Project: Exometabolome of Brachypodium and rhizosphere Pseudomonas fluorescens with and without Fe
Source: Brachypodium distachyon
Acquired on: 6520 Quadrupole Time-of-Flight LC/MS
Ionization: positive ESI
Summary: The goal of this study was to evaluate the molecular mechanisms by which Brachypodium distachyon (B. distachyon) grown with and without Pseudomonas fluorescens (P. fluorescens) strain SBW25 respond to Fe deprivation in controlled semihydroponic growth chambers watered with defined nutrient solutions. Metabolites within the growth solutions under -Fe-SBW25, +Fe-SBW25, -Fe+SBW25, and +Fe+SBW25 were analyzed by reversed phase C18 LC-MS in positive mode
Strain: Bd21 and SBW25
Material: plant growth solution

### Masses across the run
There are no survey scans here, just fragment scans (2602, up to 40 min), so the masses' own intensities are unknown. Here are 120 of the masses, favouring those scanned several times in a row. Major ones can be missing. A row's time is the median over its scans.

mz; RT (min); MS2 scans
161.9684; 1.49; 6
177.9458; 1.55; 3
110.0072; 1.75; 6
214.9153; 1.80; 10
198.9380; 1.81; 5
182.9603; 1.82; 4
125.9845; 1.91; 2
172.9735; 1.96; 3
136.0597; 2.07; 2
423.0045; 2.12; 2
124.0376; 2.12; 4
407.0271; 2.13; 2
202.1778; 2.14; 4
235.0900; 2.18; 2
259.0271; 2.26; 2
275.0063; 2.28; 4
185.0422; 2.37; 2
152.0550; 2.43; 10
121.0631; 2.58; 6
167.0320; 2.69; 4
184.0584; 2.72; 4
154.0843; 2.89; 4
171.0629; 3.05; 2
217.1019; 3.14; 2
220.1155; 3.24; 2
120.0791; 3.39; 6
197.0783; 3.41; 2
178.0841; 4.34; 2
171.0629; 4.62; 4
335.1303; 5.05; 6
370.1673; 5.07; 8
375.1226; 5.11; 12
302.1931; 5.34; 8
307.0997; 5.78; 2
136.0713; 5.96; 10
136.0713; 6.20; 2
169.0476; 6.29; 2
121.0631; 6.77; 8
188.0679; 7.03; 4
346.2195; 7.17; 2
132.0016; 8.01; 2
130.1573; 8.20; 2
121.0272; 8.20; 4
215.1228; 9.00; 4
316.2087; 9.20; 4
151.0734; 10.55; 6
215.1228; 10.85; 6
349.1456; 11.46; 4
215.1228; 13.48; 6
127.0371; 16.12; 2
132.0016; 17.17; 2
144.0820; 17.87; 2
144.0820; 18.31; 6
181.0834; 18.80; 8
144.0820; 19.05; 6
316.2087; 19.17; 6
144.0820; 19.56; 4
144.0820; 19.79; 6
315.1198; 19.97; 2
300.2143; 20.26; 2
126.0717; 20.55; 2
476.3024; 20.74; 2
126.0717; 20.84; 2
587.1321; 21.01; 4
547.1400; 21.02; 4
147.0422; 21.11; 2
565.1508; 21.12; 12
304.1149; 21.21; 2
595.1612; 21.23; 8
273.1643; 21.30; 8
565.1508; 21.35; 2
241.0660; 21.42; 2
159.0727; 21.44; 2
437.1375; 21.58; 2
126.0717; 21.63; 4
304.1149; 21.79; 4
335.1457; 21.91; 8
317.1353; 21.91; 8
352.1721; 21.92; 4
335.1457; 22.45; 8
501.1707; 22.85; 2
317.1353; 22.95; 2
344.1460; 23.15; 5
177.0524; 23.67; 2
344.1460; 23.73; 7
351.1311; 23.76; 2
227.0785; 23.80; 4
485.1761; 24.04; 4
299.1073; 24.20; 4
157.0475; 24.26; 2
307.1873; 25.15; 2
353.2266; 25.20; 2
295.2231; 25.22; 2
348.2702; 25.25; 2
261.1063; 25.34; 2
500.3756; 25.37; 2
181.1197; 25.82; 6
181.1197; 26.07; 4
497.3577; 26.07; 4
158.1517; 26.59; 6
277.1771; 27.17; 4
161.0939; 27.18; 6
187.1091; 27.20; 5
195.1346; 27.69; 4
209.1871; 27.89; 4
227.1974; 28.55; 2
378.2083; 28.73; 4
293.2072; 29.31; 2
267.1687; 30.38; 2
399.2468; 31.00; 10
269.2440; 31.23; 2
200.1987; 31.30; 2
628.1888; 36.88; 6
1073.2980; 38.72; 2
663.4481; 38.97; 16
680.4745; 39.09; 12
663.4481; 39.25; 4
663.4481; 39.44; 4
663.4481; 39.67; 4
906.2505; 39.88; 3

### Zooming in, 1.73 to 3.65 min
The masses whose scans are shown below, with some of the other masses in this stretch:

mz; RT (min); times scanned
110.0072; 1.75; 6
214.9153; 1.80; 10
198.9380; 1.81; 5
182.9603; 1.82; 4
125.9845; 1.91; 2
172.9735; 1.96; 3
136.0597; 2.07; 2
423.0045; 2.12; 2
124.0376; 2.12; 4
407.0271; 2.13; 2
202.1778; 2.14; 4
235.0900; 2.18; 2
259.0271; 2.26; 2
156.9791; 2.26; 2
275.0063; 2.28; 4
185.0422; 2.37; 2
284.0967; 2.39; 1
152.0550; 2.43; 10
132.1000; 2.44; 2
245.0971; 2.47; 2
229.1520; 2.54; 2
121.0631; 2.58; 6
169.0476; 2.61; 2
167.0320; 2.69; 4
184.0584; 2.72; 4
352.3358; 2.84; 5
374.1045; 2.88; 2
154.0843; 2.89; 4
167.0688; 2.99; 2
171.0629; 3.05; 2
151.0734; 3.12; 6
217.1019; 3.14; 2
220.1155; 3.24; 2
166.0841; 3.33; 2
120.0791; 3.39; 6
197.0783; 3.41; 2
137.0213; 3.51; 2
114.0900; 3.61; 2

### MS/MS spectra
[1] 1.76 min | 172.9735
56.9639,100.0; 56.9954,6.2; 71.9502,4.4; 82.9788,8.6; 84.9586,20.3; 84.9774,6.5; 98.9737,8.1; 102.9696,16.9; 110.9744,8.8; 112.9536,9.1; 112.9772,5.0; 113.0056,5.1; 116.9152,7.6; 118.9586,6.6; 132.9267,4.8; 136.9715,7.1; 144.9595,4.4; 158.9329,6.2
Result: Reads as inorganic or metal-containing ion. This scan alone may not settle the call. Confidence 0.78.

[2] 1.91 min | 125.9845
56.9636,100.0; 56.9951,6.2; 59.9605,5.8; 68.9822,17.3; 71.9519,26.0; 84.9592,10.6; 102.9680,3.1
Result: Reads as inorganic or metal-containing ion. Confidence 0.80.

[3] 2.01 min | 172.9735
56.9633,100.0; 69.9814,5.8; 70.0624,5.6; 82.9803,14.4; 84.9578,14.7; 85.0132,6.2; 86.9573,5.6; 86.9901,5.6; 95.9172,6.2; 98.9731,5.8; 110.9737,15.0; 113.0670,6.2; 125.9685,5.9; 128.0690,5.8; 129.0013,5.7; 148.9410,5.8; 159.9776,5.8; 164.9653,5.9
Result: Reads as inorganic or metal-containing ion. This scan alone may not settle the call. Confidence 0.78.

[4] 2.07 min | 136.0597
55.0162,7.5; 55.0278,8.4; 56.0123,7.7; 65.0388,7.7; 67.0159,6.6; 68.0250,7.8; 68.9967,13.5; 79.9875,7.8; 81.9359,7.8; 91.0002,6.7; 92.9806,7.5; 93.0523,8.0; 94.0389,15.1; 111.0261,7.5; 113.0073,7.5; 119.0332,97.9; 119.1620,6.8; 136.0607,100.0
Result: The ion is C4H10NO4+. Confidence 0.91.
Fragment ions: m/z 56.0123 C2H2NO+ | m/z 68.9967 C3HO2+ | m/z 119.0332 C4H7O4+ loss of NH3 | m/z 136.0607 C4H10NO4+ precursor

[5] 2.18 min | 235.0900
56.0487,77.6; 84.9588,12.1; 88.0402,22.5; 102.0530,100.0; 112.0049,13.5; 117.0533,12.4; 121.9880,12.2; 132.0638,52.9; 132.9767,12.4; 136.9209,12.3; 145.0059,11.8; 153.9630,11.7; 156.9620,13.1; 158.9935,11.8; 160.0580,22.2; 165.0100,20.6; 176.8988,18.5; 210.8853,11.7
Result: C8H15N2O6+; most likely C8H14N2O6 as [M+H]+. No structure assigned.

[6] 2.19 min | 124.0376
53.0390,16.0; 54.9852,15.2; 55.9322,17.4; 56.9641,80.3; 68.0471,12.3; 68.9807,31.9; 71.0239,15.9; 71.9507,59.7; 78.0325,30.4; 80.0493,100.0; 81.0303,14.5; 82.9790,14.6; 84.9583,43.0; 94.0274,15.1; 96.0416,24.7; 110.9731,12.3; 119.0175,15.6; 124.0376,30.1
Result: [M+H]+ of C6H5NO2; best candidate, uncertain: nicotinic acid, O=C(O)c1cccnc1. Some main peaks are unassigned, so the spectrum may be mixed.

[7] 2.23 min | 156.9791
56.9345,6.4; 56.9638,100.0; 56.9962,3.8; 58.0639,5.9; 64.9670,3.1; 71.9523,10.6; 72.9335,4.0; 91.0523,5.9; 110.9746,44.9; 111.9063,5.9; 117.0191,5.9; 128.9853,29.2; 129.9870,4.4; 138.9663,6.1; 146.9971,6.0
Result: Reads as inorganic or metal-containing ion. Confidence 0.80.

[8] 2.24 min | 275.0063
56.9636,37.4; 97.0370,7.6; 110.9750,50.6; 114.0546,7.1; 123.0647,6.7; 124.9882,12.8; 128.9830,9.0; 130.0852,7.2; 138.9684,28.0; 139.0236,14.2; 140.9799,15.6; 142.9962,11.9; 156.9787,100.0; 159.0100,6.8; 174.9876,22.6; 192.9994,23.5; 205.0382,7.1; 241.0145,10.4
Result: Small ions: 142.9962 C5H3O5+.

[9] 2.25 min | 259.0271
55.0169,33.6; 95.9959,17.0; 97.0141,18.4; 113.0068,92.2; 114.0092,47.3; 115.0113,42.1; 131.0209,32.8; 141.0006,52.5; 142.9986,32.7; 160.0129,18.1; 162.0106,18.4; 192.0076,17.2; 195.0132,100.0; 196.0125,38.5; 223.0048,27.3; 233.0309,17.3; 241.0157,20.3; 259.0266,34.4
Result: Mass differences fit H2O to 241.0157. Small ions: 55.0169 C3H3O+.

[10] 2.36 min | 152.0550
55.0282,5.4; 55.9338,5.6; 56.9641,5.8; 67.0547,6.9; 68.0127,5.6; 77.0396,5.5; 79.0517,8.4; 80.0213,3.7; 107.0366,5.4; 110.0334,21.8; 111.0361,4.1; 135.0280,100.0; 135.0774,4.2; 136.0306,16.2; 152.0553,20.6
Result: The ion is C5H6N5O+. This scan alone may not settle the call. Confidence 0.97.
Fragment ions: m/z 55.0282 C2H3N2+ loss of C3H3N3O | m/z 68.0127 C3H2NO+ loss of C2H4N4 | m/z 110.0334 C4H4N3O+ loss of CH2N2 | m/z 135.0280 C5H3N4O+ loss of NH3 | m/z 152.0553 C5H6N5O+ precursor

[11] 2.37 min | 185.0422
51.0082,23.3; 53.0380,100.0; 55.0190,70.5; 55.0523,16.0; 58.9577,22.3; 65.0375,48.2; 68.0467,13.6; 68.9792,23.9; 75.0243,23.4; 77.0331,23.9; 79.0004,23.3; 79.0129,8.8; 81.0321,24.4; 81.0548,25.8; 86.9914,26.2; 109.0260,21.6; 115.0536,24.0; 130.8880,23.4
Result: The ion is C8H9O5+. This scan alone may not settle the call.

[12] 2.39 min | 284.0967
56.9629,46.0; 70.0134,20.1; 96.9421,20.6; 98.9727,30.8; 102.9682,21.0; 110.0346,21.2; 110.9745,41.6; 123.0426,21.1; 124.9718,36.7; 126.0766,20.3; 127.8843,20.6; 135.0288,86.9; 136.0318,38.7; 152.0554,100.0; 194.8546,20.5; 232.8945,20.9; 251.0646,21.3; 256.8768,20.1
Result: C10H14N5O5+; most likely C10H13N5O5 as [M+H]+. No structure assigned. Some main peaks are unassigned, so the spectrum may be mixed.

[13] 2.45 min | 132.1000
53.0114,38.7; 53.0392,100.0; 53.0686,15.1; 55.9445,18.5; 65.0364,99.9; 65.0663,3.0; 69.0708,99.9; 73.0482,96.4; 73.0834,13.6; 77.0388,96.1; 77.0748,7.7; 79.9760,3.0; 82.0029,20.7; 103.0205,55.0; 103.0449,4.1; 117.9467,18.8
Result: Unknown.

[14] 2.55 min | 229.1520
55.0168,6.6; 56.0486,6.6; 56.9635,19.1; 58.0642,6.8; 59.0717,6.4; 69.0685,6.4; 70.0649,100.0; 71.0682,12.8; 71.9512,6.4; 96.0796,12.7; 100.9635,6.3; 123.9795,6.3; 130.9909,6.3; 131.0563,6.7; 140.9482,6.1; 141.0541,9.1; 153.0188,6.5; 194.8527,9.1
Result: C11H21N2O3+; most likely C11H20N2O3 as [M+H]+. No structure assigned. Confidence 0.73. Class: Carboxylic acids and derivatives.
Fragment ions: m/z 55.0168 C3H3O+ | m/z 56.0486 C3H6N+ | m/z 58.0642 C3H8N+ | m/z 69.0685 C5H9+ | m/z 70.0649 C4H8N+ | m/z 96.0796 C6H10N+ | m/z 141.0541 C7H9O3+ loss of C4H12N2

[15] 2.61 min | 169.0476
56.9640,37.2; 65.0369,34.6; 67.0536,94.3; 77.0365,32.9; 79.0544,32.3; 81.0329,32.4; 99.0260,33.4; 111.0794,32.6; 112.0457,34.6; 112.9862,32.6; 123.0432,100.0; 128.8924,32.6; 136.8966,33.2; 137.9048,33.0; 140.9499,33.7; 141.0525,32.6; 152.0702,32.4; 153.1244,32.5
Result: The ion is C8H9O4+. Some main peaks are unassigned, so the spectrum may be mixed.

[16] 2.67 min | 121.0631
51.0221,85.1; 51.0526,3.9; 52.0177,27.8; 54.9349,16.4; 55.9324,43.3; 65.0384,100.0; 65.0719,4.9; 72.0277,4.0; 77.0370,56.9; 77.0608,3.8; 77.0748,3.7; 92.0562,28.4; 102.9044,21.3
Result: Tentative composition C8H9O+. Confidence 0.81.
Fragment ions: m/z 51.0221 C4H3+ loss of C4H6O | m/z 65.0384 C5H5+ loss of C3H4O | m/z 77.0370 C6H5+ loss of C2H4O

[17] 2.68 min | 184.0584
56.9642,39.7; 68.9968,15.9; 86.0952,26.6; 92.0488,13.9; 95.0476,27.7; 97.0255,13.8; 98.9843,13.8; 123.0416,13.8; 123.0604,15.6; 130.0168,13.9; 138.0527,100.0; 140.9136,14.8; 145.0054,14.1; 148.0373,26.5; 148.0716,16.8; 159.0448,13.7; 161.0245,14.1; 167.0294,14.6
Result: C8H10NO4+; most likely C8H9NO4 as [M+H]+. No structure assigned.

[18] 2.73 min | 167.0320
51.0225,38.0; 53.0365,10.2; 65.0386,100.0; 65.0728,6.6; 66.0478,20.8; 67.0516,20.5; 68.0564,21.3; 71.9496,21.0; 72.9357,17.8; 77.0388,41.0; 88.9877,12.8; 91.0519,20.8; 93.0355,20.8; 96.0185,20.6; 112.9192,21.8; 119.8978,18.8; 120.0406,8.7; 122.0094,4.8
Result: C8H7O4+; most likely C8H6O4 as [M+H]+. No structure assigned.

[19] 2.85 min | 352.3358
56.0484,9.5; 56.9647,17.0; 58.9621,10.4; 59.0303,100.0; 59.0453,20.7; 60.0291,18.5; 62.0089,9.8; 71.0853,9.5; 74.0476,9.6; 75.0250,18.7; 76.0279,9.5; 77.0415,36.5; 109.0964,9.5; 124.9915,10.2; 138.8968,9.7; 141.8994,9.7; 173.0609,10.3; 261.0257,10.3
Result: Small ions: 71.0853 C5H11+, 56.0484 C3H6N+.

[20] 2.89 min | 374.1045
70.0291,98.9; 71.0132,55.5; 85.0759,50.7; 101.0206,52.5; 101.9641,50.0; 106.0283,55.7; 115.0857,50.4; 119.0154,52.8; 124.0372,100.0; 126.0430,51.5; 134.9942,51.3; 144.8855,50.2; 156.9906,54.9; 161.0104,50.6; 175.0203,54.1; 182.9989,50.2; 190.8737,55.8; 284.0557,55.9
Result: Tentative composition C15H20NO10+. This scan alone may not settle the call. Some main peaks are unassigned, so the spectrum may be mixed.

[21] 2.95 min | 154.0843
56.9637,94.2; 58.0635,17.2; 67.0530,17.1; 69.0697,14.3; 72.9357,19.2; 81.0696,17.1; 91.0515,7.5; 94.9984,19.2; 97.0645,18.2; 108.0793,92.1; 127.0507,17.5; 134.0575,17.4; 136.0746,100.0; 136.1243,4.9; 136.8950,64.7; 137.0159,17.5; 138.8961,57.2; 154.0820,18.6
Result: The ion is C8H12NO2+. Some main peaks are unassigned, so the spectrum may be mixed.

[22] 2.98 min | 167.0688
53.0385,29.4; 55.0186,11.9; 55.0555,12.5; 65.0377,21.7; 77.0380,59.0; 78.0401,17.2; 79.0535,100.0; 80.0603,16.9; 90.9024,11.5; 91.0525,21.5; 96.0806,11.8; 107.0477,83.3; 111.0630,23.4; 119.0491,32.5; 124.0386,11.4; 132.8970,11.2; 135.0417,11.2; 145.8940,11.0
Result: C9H11O3+; most likely C9H10O3 as [M+H]+. No structure assigned. Confidence 0.83.
Fragment ions: m/z 53.0385 C4H5+ | m/z 65.0377 C5H5+ | m/z 77.0380 C6H5+ loss of C3H6O3 | m/z 79.0535 C6H7+ loss of C3H4O3 | m/z 91.0525 C7H7+ loss of C2H4O3 | m/z 107.0477 C7H7O+ loss of C2H4O2 | m/z 119.0491 C8H7O+ loss of CH4O2

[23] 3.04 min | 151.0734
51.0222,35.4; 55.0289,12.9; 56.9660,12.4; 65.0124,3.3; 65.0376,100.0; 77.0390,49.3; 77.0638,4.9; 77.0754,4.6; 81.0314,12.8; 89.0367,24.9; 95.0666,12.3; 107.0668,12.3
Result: C9H11O2+; most likely C9H10O2 as [M+H]+. No structure assigned. Confidence 0.80.
Fragment ions: m/z 51.0222 C4H3+ | m/z 65.0376 C5H5+ loss of C4H6O2 | m/z 77.0390 C6H5+ loss of C3H6O2

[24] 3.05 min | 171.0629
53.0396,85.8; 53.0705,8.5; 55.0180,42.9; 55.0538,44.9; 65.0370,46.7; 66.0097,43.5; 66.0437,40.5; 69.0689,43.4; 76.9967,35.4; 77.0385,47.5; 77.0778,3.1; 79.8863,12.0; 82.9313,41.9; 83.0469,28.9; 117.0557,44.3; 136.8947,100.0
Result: Tentative composition C8H11O4+. This scan alone may not settle the call.

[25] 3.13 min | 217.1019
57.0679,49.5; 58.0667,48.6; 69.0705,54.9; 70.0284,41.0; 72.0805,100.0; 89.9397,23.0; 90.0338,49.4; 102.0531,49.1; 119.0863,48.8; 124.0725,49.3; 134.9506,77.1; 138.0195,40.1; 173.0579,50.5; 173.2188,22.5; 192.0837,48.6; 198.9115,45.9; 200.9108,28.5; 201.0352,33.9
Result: Small ions: 72.0805 C4H10N+, 70.0284 C3H4NO+.

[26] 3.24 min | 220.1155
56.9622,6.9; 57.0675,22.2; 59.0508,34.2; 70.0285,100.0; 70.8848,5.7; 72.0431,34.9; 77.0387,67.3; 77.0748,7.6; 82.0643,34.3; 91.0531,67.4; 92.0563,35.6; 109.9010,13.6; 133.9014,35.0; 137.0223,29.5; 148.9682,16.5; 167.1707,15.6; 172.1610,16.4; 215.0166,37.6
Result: Tentatively pantothenic acid, CC(C)(CO)C(O)C(=O)NCCC(=O)O or a related isomer (C9H17NO5, [M+H]+). Confidence 0.55.
Candidates for C9H17NO5 [M+H]+, with the chance of each: pantothenic acid, CC(C)(CO)C(O)C(=O)NCCC(=O)O: 44% | something else: 56%
Fragment ions: m/z 70.0285 C3H4NO+ | m/z 72.0431 C3H6NO+ | m/z 77.0387 C6H5+ | m/z 82.0643 C5H8N+ | m/z 91.0531 C7H7+

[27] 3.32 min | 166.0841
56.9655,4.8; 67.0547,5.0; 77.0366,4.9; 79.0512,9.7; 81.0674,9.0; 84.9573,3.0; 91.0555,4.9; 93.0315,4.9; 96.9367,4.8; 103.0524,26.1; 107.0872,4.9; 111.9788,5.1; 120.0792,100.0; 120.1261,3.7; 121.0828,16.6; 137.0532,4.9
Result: C9H12NO2+; most likely C9H11NO2 as [M+H]+. No structure assigned. Confidence 0.84.
Candidates for C9H11NO2 [M+H]+, with the chance of each: Phenylalanine, NC(Cc1ccccc1)C(=O)O: 44% | something else: 56%
Fragment ions: m/z 67.0547 C5H7+ loss of C4H5NO2 | m/z 103.0524 C8H7+ loss of CH5NO2 | m/z 120.0792 C8H10N+ loss of CH2O2

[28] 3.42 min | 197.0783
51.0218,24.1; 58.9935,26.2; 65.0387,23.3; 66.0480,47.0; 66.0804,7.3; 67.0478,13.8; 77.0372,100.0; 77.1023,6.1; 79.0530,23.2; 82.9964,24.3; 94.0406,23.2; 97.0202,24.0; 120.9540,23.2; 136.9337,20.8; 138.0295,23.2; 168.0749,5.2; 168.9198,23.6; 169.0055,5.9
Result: Tentative composition C10H13O4+. This scan alone may not settle the call. Confidence 0.83.
Fragment ions: m/z 51.0218 C4H3+ | m/z 65.0387 C5H5+ | m/z 77.0372 C6H5+ | m/z 79.0530 C6H7+ | m/z 94.0406 C6H6O+• | m/z 138.0295 C7H6O3+•

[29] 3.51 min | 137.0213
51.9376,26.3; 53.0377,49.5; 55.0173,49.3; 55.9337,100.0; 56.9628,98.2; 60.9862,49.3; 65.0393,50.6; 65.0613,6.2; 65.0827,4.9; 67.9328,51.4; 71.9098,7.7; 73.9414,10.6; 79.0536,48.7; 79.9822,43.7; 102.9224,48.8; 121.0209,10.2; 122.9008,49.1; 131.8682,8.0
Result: Tentative composition C7H5O3+. This scan alone may not settle the call. Some main peaks are unassigned, so the spectrum may be mixed.

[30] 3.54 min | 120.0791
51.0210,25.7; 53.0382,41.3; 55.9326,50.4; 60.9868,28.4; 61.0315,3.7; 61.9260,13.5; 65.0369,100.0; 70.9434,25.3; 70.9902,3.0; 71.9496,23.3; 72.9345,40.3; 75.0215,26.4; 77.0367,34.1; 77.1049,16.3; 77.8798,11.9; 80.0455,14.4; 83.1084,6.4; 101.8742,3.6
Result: Tentative composition C8H10N+. This scan alone may not settle the call. Some main peaks are unassigned, so the spectrum may be mixed.

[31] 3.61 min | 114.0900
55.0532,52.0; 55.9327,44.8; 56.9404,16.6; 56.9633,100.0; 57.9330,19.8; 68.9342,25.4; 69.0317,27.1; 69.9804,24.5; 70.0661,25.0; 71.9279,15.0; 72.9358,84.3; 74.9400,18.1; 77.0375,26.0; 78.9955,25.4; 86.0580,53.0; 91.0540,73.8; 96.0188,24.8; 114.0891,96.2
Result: Tentative composition C6H12NO+. Some main peaks are unassigned, so the spectrum may be mixed.

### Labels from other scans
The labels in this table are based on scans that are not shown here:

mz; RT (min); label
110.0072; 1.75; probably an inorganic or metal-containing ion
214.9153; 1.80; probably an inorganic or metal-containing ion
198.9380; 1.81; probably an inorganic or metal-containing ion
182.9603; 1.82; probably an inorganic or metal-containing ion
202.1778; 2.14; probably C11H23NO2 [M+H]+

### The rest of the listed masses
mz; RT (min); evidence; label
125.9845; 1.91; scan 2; probably an inorganic or metal-containing ion
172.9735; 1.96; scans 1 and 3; probably an inorganic or metal-containing ion
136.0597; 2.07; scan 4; C4H10NO4+
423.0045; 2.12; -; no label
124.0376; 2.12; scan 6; tentatively nicotinic acid, C6H5NO2 [M+H]+ (the spectrum may be mixed)
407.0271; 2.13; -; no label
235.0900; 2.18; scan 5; probably C8H14N2O6 [M+H]+
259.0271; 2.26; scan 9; no label
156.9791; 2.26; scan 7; probably an inorganic or metal-containing ion
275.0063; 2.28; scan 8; no label
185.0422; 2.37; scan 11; probably C8H9O5+
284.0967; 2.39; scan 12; probably C10H13N5O5 [M+H]+ (the spectrum may be mixed)
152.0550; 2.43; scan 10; probably C5H6N5O+
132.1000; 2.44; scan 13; no label
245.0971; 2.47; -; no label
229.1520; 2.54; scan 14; probably C11H20N2O3 [M+H]+
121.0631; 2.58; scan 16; tentatively C8H9O+
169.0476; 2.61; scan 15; probably C8H9O4+ (the spectrum may be mixed)
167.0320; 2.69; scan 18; probably C8H6O4 [M+H]+
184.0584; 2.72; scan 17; probably C8H9NO4 [M+H]+
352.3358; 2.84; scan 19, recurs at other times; no label (perhaps background, or a peak's tail)
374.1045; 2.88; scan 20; tentatively C15H20NO10+ (the spectrum may be mixed)
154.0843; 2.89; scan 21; probably C8H12NO2+ (the spectrum may be mixed)
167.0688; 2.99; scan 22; probably C9H10O3 [M+H]+
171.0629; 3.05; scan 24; tentatively C8H11O4+
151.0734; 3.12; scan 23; probably C9H10O2 [M+H]+
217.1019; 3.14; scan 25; no label
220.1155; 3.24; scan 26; tentatively pantothenic acid or an isomer, C9H17NO5 [M+H]+
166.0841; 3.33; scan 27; probably C9H11NO2 [M+H]+
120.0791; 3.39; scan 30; tentatively C8H10N+ (the spectrum may be mixed)
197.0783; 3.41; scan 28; tentatively C10H13O4+
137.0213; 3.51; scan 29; tentatively C7H5O3+ (the spectrum may be mixed)
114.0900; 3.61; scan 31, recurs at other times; tentatively C6H12NO+ (the spectrum may be mixed) (perhaps background, or a peak's tail)